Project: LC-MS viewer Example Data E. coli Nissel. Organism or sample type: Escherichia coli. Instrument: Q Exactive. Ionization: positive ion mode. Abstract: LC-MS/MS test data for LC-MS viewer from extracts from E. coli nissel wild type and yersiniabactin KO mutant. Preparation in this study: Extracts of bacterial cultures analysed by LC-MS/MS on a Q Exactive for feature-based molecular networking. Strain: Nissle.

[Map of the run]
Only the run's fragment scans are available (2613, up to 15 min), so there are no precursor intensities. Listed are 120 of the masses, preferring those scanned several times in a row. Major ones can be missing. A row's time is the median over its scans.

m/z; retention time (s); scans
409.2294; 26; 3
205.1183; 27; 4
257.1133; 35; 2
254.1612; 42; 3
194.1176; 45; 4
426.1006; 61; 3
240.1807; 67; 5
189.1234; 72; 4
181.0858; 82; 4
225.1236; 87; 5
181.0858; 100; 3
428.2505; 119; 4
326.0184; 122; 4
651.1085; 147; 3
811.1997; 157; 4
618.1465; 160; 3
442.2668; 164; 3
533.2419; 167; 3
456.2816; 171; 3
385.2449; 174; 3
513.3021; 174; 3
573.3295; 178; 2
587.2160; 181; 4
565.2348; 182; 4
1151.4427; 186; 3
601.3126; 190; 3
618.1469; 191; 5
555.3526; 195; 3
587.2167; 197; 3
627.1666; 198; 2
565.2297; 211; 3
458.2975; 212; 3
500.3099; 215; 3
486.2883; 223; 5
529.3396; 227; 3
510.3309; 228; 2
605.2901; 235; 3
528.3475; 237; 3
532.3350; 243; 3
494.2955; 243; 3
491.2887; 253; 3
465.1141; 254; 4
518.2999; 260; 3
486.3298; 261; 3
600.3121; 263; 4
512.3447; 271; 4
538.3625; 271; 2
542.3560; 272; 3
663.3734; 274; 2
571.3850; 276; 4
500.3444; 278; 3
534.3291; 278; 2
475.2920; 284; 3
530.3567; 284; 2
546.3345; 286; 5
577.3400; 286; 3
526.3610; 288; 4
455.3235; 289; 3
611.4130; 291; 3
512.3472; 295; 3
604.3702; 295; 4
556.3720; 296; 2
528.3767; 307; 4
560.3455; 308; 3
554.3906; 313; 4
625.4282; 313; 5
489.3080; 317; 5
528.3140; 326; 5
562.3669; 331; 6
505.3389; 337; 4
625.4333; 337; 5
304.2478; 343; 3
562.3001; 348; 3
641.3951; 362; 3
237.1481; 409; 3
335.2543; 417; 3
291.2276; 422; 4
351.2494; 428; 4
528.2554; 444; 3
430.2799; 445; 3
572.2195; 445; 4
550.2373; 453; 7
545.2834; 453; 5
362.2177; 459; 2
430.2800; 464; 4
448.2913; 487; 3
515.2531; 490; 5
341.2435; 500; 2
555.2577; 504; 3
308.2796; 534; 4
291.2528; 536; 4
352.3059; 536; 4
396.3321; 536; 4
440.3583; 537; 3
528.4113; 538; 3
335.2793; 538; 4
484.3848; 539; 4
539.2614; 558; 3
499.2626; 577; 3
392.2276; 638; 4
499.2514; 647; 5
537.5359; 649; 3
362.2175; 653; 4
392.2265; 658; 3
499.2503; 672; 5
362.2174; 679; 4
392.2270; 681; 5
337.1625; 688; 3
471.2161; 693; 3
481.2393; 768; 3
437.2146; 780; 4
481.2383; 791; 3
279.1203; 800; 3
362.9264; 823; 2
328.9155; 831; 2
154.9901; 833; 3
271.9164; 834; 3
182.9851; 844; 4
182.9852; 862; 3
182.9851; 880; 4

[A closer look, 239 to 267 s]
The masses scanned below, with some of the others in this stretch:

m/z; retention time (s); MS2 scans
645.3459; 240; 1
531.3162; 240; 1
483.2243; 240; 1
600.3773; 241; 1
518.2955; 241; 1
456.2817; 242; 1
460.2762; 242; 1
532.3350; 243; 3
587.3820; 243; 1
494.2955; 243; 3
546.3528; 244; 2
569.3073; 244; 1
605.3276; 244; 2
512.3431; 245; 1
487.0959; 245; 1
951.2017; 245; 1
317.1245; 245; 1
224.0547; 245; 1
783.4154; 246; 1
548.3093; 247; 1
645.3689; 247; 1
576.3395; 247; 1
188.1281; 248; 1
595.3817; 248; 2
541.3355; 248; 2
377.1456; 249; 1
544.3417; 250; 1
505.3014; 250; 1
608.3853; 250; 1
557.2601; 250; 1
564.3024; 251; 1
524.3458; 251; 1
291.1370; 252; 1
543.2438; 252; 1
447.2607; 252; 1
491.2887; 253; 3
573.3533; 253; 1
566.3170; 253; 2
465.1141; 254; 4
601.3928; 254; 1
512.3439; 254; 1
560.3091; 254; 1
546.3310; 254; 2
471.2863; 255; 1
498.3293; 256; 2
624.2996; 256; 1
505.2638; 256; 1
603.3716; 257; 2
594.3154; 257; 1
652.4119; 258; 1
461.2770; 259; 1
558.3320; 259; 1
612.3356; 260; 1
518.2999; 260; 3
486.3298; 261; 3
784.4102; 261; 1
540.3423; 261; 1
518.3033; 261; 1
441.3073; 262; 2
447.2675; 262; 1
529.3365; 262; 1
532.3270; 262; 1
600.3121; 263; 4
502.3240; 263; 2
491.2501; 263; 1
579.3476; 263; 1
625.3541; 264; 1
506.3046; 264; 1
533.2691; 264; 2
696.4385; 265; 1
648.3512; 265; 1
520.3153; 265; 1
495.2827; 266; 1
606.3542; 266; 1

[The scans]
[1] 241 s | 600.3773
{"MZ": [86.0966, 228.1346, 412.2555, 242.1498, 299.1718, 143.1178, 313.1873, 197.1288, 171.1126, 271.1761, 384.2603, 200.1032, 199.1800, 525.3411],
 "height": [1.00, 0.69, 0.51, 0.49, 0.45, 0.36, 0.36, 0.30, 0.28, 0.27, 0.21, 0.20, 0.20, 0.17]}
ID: Low-mass fragments fit 171.1126 C8H15N2O2+, 143.1178 C7H15N2O+, 86.0966 C5H12N+. No confident formula. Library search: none.

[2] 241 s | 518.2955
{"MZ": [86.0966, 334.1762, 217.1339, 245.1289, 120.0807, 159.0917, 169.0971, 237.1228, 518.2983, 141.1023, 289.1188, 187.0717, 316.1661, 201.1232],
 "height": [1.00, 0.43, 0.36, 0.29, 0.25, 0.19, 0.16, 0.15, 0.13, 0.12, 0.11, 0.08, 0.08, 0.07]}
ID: Best ion formula, uncertain: C26H40N5O6+. This ion alone may not settle the call. Estimated probability 0.59.

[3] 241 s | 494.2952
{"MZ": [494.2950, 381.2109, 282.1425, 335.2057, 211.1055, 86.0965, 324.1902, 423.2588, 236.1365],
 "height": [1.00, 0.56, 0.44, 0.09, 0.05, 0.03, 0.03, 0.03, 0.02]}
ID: Likely formula C22H41N5O6 ([M+Na]+, ion C22H41N5NaO6+). Estimated probability 0.93. Class: Polypeptides. This ion alone may not settle the call.

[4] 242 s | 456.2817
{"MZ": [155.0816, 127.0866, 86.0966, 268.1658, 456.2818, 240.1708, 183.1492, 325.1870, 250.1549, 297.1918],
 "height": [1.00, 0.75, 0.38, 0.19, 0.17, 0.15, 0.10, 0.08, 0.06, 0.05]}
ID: Tentatively CCC(C)C(NC(=O)CNC(=O)C(CC(C)C)NC(=O)C1CCCN1C(=O)CN)C(=O)O or a related isomer (C21H37N5O6, [M+H]+). Estimated probability 0.52. Class: Polypeptides.
Possible structures for C21H37N5O6 [M+H]+ (probability): CCC(C)C(NC(=O)CNC(=O)C(CC(C)C)NC(=O)C1CCCN1C(=O)CN)C(=O)O 0.24 | CC(C)CC(NC(=O)CNC(=O)C(CC(C)C)NC(=O)C1CCCN1C(=O)CN)C(=O)O 0.16 | none of these 0.60

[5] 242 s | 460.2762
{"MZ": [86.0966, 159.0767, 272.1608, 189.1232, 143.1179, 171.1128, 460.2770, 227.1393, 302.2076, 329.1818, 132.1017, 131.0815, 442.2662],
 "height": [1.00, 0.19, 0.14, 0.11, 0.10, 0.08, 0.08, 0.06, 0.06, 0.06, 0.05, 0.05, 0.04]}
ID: Best ion formula, uncertain: C20H38N5O7+. Estimated probability 0.81.

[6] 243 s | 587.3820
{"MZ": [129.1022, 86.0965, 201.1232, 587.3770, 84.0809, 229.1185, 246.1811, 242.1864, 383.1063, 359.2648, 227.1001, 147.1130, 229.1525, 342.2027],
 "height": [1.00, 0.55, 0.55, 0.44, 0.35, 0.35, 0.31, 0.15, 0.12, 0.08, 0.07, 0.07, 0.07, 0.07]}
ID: Low-mass fragments fit 147.1130 C6H15N2O2+, 129.1022 C6H13N2O+, 86.0965 C5H12N+, 84.0809 C5H10N+. No confident formula. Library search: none.

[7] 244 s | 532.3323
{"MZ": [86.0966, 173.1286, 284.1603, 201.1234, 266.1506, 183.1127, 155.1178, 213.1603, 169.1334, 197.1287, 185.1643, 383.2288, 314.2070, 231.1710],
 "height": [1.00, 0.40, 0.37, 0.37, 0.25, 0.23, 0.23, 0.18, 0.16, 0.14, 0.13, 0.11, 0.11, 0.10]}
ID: Likely formula C24H45N5O8 ([M+H]+, ion C24H46N5O8+). Estimated probability 0.95.

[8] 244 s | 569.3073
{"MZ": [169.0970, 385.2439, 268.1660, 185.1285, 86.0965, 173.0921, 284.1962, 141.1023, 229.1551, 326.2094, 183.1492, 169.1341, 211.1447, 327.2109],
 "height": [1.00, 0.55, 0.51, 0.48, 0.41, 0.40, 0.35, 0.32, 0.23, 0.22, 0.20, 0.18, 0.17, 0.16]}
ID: Low-mass fragments fit 173.0921 C7H13N2O3+, 169.1341 C9H17N2O+, 169.0970 C8H13N2O2+, 141.1023 C7H13N2O+, 86.0965 C5H12N+. No confident formula. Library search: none.

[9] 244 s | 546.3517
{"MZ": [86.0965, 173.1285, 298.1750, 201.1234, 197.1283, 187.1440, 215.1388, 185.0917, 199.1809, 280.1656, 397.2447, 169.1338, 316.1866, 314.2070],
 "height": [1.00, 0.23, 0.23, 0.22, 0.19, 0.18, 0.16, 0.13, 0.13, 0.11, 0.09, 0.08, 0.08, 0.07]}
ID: Best ion formula, uncertain: C25H48N5O8+. Estimated probability 0.56.

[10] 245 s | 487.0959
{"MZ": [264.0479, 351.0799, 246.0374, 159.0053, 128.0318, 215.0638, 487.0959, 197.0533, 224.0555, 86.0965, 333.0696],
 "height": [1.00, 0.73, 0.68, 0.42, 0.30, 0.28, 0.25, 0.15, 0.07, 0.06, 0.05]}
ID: Likely 2,3-dihydroxy-N-benzoylserine dimer, O=C(NC(COC(=O)C(CO)NC(=O)c1cccc(O)c1O)C(=O)O)c1cccc(O)c1O (C20H20N2O11, [M+Na]+). Estimated probability 0.74. Class: Peptidomimetics.
Possible structures for C20H20N2O11 [M+Na]+ (probability): 2,3-dihydroxy-N-benzoylserine dimer, O=C(NC(COC(=O)C(CO)NC(=O)c1cccc(O)c1O)C(=O)O)c1cccc(O)c1O 0.74 | none of these 0.26

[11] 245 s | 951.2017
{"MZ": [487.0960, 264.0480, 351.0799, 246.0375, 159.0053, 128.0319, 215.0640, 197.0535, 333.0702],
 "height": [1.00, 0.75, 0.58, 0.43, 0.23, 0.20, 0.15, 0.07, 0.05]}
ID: Comes out with scan 10, and the two masses fit one molecule, C20H20N2O11, as [M+Na]+ there and [2M+Na]+ here. [2M+Na]+ of C20H20N2O11; best candidate, uncertain: 2,3-dihydroxy-N-benzoylserine dimer, O=C(NC(COC(=O)C(CO)NC(=O)c1cccc(O)c1O)C(=O)O)c1cccc(O)c1O. This ion alone may not settle the call. Estimated probability 0.69.

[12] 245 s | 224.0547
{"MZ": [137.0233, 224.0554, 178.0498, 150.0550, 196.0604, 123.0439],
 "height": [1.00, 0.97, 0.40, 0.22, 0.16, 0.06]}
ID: Neutral losses: CO to 196.0604, CH2O2 to 178.0498, C2H2O3 to 150.0550. Fragment formulas: 178.0498 C9H8NO3+, 150.0550 C8H8NO2+, 137.0233 C7H5O3+. Best ion formula, uncertain: C10H10NO5+. Estimated probability 0.64.
Possible structures (probability): N-(2,3-Dihydroxybenzoyl)-serine, O=C(NC(CO)C(=O)O)c1cccc(O)c1O as [M+H-H2O]+ 0.08 | O=C(O)C1COC(c2cccc(O)c2O)=N1 as [M+H]+ (in silico) 0.05 | none of these 0.87

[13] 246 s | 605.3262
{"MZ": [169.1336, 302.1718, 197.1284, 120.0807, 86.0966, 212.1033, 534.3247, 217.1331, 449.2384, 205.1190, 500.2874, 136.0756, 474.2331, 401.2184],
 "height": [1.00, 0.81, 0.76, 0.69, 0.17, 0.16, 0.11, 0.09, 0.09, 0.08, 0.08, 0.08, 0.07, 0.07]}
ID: Low-mass fragments fit 169.1336 C9H17N2O+, 136.0756 C8H10NO+, 120.0807 C8H10N+, 86.0966 C5H12N+. Formula candidates: C27H46N6NaO8+ 0.08. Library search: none.

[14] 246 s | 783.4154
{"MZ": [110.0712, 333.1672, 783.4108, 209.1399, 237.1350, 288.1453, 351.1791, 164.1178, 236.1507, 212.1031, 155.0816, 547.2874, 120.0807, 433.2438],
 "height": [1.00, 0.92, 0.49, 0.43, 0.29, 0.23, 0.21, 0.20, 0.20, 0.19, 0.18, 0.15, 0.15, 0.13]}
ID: Low-mass fragments fit 164.1178 C9H14N3+, 155.0816 C7H11N2O2+, 120.0807 C8H10N+, 110.0712 C5H8N3+. No confident formula. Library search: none.

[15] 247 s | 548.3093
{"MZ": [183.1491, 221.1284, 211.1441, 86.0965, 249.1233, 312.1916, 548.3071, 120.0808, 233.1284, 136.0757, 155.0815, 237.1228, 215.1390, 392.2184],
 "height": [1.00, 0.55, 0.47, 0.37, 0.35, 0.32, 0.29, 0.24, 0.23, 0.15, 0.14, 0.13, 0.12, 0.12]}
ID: Low-mass fragments fit 155.0815 C7H11N2O2+, 136.0757 C8H10NO+, 120.0808 C8H10N+, 86.0965 C5H12N+. Formula candidates: C27H42N5O7+ 0.12. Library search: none.

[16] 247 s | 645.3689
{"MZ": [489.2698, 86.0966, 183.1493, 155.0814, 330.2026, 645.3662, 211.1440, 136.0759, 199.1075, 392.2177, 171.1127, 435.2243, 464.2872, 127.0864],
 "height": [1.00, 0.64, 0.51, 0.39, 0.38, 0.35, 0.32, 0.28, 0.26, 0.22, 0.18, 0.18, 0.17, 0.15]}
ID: Low-mass fragments fit 171.1127 C8H15N2O2+, 155.0814 C7H11N2O2+, 136.0759 C8H10NO+, 127.0864 C6H11N2O+, 86.0966 C5H12N+. No confident formula. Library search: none.

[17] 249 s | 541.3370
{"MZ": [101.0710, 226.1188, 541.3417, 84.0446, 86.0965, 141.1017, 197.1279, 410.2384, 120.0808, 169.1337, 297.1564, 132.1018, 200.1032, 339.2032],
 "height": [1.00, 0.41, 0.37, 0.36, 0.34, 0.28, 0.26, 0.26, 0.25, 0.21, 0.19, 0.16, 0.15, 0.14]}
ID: Low-mass fragments fit 169.1337 C9H17N2O+, 120.0808 C8H10N+, 101.0710 C4H9N2O+, 86.0965 C5H12N+, 84.0446 C4H6NO+. No confident formula. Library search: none.

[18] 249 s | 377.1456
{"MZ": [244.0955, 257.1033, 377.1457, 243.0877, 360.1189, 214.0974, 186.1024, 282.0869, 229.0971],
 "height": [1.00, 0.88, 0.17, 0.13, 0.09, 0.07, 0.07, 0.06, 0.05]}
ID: Likely Riboflavin, Cc1cc2nc3c(=O)[nH]c(=O)nc-3n(CC(O)C(O)C(O)CO)c2cc1C (C17H20N4O6, [M+H]+). Estimated probability 0.80. Class: Pteridines and derivatives.
Possible structures for C17H20N4O6 [M+H]+ (probability): Riboflavin, Cc1cc2nc3c(=O)[nH]c(=O)nc-3n(CC(O)C(O)C(O)CO)c2cc1C 0.80 | none of these 0.20

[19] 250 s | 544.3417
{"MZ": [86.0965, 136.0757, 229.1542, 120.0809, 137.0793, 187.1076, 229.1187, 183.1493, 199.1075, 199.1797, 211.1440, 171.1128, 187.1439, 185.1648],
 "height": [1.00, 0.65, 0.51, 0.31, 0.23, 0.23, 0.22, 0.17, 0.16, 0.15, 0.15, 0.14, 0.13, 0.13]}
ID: Low-mass fragments fit 171.1128 C8H15N2O2+, 136.0757 C8H10NO+, 120.0809 C8H10N+, 86.0965 C5H12N+. Formula candidates: C27H50N3O6S+ 0.08. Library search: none.

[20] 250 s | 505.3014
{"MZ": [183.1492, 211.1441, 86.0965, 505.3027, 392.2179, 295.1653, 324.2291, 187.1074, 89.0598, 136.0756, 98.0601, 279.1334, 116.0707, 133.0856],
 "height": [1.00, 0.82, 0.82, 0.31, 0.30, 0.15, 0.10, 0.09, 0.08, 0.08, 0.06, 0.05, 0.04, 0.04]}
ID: Assigned product ions: 392.2179 C20H30N3O5+, 324.2291 C17H30N3O3+, 295.1653 C15H23N2O4+, 211.1441 C11H19N2O2+, 183.1492 C10H19N2O+, 86.0965 C5H12N+. Tentatively Neuromedin N (1-4), CCC(C)C(N)C(=O)N1CCCC1C(=O)NC(Cc1ccc(O)cc1)C(=O)NC(C(=O)O)C(C)CC or a related isomer (C26H40N4O6, [M+H]+). Estimated probability 0.52. Class: Polypeptides.

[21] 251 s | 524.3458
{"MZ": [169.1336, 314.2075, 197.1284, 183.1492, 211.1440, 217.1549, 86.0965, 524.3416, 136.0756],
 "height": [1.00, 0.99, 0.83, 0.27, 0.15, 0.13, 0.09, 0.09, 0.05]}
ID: Low-mass fragments fit 169.1336 C9H17N2O+, 86.0965 C5H12N+. No confident formula. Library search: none.

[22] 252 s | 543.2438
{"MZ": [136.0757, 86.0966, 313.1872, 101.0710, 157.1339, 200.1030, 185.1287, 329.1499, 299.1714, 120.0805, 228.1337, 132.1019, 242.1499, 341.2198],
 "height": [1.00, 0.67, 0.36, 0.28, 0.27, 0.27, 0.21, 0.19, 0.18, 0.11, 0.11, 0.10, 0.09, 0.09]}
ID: Low-mass fragments fit 157.1339 C8H17N2O+, 136.0757 C8H10NO+, 120.0805 C8H10N+, 101.0710 C4H9N2O+, 86.0966 C5H12N+. No confident formula. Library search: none.

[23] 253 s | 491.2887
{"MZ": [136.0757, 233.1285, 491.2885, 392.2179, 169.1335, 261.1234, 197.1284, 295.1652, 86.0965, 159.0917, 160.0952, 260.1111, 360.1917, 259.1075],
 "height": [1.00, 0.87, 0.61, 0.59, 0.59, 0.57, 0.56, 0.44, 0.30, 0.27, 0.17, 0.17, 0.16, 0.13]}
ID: Low-mass fragments fit 169.1335 C9H17N2O+, 159.0917 C10H11N2+, 136.0757 C8H10NO+, 86.0965 C5H12N+. No confident formula. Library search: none.

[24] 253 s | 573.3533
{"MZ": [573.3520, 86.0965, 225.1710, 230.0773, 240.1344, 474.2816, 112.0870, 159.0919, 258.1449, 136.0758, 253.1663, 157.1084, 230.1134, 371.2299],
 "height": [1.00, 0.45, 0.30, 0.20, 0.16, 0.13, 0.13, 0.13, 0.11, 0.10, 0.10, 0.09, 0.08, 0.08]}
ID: Low-mass fragments fit 159.0919 C10H11N2+, 157.1084 C6H13N4O+, 136.0758 C8H10NO+, 112.0870 C5H10N3+, 86.0965 C5H12N+. No confident formula. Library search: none.

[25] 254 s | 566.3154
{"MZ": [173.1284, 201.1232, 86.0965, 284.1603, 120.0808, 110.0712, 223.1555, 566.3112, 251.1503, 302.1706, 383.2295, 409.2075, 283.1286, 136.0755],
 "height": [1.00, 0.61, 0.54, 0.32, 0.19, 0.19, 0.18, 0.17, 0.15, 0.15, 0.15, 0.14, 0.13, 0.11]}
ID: Low-mass fragments fit 173.1284 C8H17N2O2+, 136.0755 C8H10NO+, 120.0808 C8H10N+, 110.0712 C5H8N3+, 86.0965 C5H12N+. No confident formula. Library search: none.

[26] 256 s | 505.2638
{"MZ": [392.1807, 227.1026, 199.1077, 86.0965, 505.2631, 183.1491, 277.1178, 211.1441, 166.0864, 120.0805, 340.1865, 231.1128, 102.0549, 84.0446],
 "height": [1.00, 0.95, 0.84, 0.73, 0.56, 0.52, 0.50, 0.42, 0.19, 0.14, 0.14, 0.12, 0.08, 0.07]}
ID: Low-mass fragments fit 166.0864 C9H12NO2+, 120.0805 C8H10N+, 102.0549 C4H8NO2+, 86.0965 C5H12N+, 84.0446 C4H6NO+. No confident formula. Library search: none.

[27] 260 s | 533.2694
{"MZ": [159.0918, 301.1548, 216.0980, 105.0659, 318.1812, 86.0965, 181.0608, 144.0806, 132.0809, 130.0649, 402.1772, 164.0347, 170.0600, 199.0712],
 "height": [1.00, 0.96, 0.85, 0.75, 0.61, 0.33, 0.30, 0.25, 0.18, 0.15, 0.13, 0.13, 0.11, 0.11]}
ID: Low-mass fragments fit 159.0918 C10H11N2+, 144.0806 C10H10N+, 132.0809 C9H10N+, 105.0659 C3H9N2O2+, 86.0965 C5H12N+. No confident formula. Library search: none.

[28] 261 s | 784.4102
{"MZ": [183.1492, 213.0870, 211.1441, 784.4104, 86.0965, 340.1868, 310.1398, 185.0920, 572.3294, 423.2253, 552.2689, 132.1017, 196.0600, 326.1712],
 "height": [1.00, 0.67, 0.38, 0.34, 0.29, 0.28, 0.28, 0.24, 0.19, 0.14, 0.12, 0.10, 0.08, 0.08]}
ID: Low-mass fragments fit 132.1017 C6H14NO2+, 86.0965 C5H12N+. No confident formula. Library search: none.

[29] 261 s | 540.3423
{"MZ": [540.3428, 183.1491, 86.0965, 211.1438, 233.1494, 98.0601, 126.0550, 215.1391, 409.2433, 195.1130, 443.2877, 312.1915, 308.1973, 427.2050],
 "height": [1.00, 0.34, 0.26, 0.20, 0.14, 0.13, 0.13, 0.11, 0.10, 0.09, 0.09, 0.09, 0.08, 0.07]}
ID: Low-mass fragments fit 126.0550 C6H8NO2+, 98.0601 C5H8NO+, 86.0965 C5H12N+. No confident formula. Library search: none.

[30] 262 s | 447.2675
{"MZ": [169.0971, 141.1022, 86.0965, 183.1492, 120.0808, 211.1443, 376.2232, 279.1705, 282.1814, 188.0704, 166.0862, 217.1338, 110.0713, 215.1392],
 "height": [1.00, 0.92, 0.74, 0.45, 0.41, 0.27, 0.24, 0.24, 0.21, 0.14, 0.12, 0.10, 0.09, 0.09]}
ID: Low-mass fragments fit 169.0971 C8H13N2O2+, 141.1022 C7H13N2O+, 120.0808 C8H10N+, 110.0713 C5H8N3+, 86.0965 C5H12N+. Formula candidates: C25H39N2O3S+ 0.34. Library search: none.

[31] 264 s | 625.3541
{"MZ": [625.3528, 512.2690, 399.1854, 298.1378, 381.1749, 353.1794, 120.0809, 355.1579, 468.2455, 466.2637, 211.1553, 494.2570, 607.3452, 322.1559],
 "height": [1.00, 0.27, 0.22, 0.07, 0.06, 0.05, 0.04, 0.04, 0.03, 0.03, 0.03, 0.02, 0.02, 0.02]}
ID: Likely formula C27H50N6O9 ([M+Na]+, ion C27H50N6NaO9+). This ion alone may not settle the call. Estimated probability 0.85.

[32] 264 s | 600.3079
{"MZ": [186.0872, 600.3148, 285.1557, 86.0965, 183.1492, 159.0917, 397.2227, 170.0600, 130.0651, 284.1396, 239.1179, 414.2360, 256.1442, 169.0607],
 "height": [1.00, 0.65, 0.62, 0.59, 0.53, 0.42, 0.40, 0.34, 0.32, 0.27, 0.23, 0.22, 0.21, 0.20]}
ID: Low-mass fragments fit 169.0607 C7H9N2O3+, 159.0917 C10H11N2+, 130.0651 C9H8N+, 86.0965 C5H12N+. Formula candidates: C23H46N5O13+ 0.14. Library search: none.

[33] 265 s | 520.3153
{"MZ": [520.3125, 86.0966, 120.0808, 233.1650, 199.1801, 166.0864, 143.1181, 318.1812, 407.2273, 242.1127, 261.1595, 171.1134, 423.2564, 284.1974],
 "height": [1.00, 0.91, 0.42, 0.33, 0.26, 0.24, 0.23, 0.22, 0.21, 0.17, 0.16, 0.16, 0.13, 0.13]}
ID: Low-mass fragments fit 166.0864 C9H12NO2+, 143.1181 C7H15N2O+, 120.0808 C8H10N+, 86.0966 C5H12N+. No confident formula. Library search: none.

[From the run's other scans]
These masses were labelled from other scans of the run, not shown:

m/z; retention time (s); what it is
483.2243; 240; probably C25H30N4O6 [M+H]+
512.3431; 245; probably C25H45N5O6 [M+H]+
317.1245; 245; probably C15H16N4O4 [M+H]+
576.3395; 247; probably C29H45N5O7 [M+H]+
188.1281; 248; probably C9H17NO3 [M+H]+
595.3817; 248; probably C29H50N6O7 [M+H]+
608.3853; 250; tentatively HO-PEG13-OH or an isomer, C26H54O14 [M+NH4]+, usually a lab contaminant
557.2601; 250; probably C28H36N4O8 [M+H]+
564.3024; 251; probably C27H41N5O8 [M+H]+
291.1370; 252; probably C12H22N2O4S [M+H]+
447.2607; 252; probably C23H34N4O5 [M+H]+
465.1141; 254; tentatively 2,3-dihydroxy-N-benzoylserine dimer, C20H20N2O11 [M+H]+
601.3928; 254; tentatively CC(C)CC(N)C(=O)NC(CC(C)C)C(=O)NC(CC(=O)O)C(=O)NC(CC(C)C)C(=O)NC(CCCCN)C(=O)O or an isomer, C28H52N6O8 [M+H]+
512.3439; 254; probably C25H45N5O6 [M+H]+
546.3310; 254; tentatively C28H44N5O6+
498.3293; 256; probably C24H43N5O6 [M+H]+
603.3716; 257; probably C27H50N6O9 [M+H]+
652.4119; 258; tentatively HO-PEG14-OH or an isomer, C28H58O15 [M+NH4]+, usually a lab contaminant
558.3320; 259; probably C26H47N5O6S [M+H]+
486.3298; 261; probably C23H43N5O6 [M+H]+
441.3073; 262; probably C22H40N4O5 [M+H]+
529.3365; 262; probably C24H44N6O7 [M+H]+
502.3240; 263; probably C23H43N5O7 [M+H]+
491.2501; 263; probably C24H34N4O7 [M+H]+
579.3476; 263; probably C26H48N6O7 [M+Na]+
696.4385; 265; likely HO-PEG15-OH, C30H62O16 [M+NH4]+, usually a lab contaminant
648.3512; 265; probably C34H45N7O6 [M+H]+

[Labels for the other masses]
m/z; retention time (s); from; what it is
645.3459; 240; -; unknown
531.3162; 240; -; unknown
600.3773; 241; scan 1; unknown
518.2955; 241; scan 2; tentatively C26H40N5O6+
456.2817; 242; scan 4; tentatively CCC(C)C(NC(=O)CNC(=O)C(CC(C)C)NC(=O)C1CCCN1C(=O)CN)C(=O)O or an isomer, C21H37N5O6 [M+H]+
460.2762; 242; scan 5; tentatively C20H38N5O7+
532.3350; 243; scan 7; probably C24H45N5O8 [M+H]+
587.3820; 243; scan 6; unknown
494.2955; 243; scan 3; probably C22H41N5O6 [M+Na]+
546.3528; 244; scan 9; tentatively C25H48N5O8+
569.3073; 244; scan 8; unknown
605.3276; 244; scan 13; unknown
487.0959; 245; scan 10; likely 2,3-dihydroxy-N-benzoylserine dimer, C20H20N2O11 [M+Na]+
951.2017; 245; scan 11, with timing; probably [2M+Na]+ of the molecule that gives 487.0959 (likely 2,3-dihydroxy-N-benzoylserine dimer)
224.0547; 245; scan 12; tentatively C10H10NO5+
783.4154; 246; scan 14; unknown
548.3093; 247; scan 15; unknown
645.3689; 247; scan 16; unknown
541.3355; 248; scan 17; unknown
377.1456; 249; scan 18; likely Riboflavin, C17H20N4O6 [M+H]+
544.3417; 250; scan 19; unknown
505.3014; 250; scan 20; tentatively Neuromedin N (1-4) or an isomer, C26H40N4O6 [M+H]+
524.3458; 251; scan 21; unknown
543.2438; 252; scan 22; unknown
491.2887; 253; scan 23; unknown
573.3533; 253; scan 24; unknown
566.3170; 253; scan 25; unknown
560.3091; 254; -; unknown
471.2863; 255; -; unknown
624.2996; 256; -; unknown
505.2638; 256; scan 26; unknown
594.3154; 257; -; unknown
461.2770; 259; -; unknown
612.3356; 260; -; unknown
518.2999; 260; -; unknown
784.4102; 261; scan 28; unknown
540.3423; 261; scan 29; unknown
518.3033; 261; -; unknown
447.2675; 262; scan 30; unknown
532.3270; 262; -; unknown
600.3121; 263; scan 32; unknown
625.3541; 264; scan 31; probably C27H50N6O9 [M+Na]+
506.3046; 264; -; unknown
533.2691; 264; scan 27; unknown
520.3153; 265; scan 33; unknown
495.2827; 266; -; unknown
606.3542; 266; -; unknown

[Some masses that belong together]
- At 245 s, 2 masses probably come from one molecule, likely 2,3-dihydroxy-N-benzoylserine dimer (C20H20N2O11): 487.0959 [M+Na]+ and 951.2017 [2M+Na]+.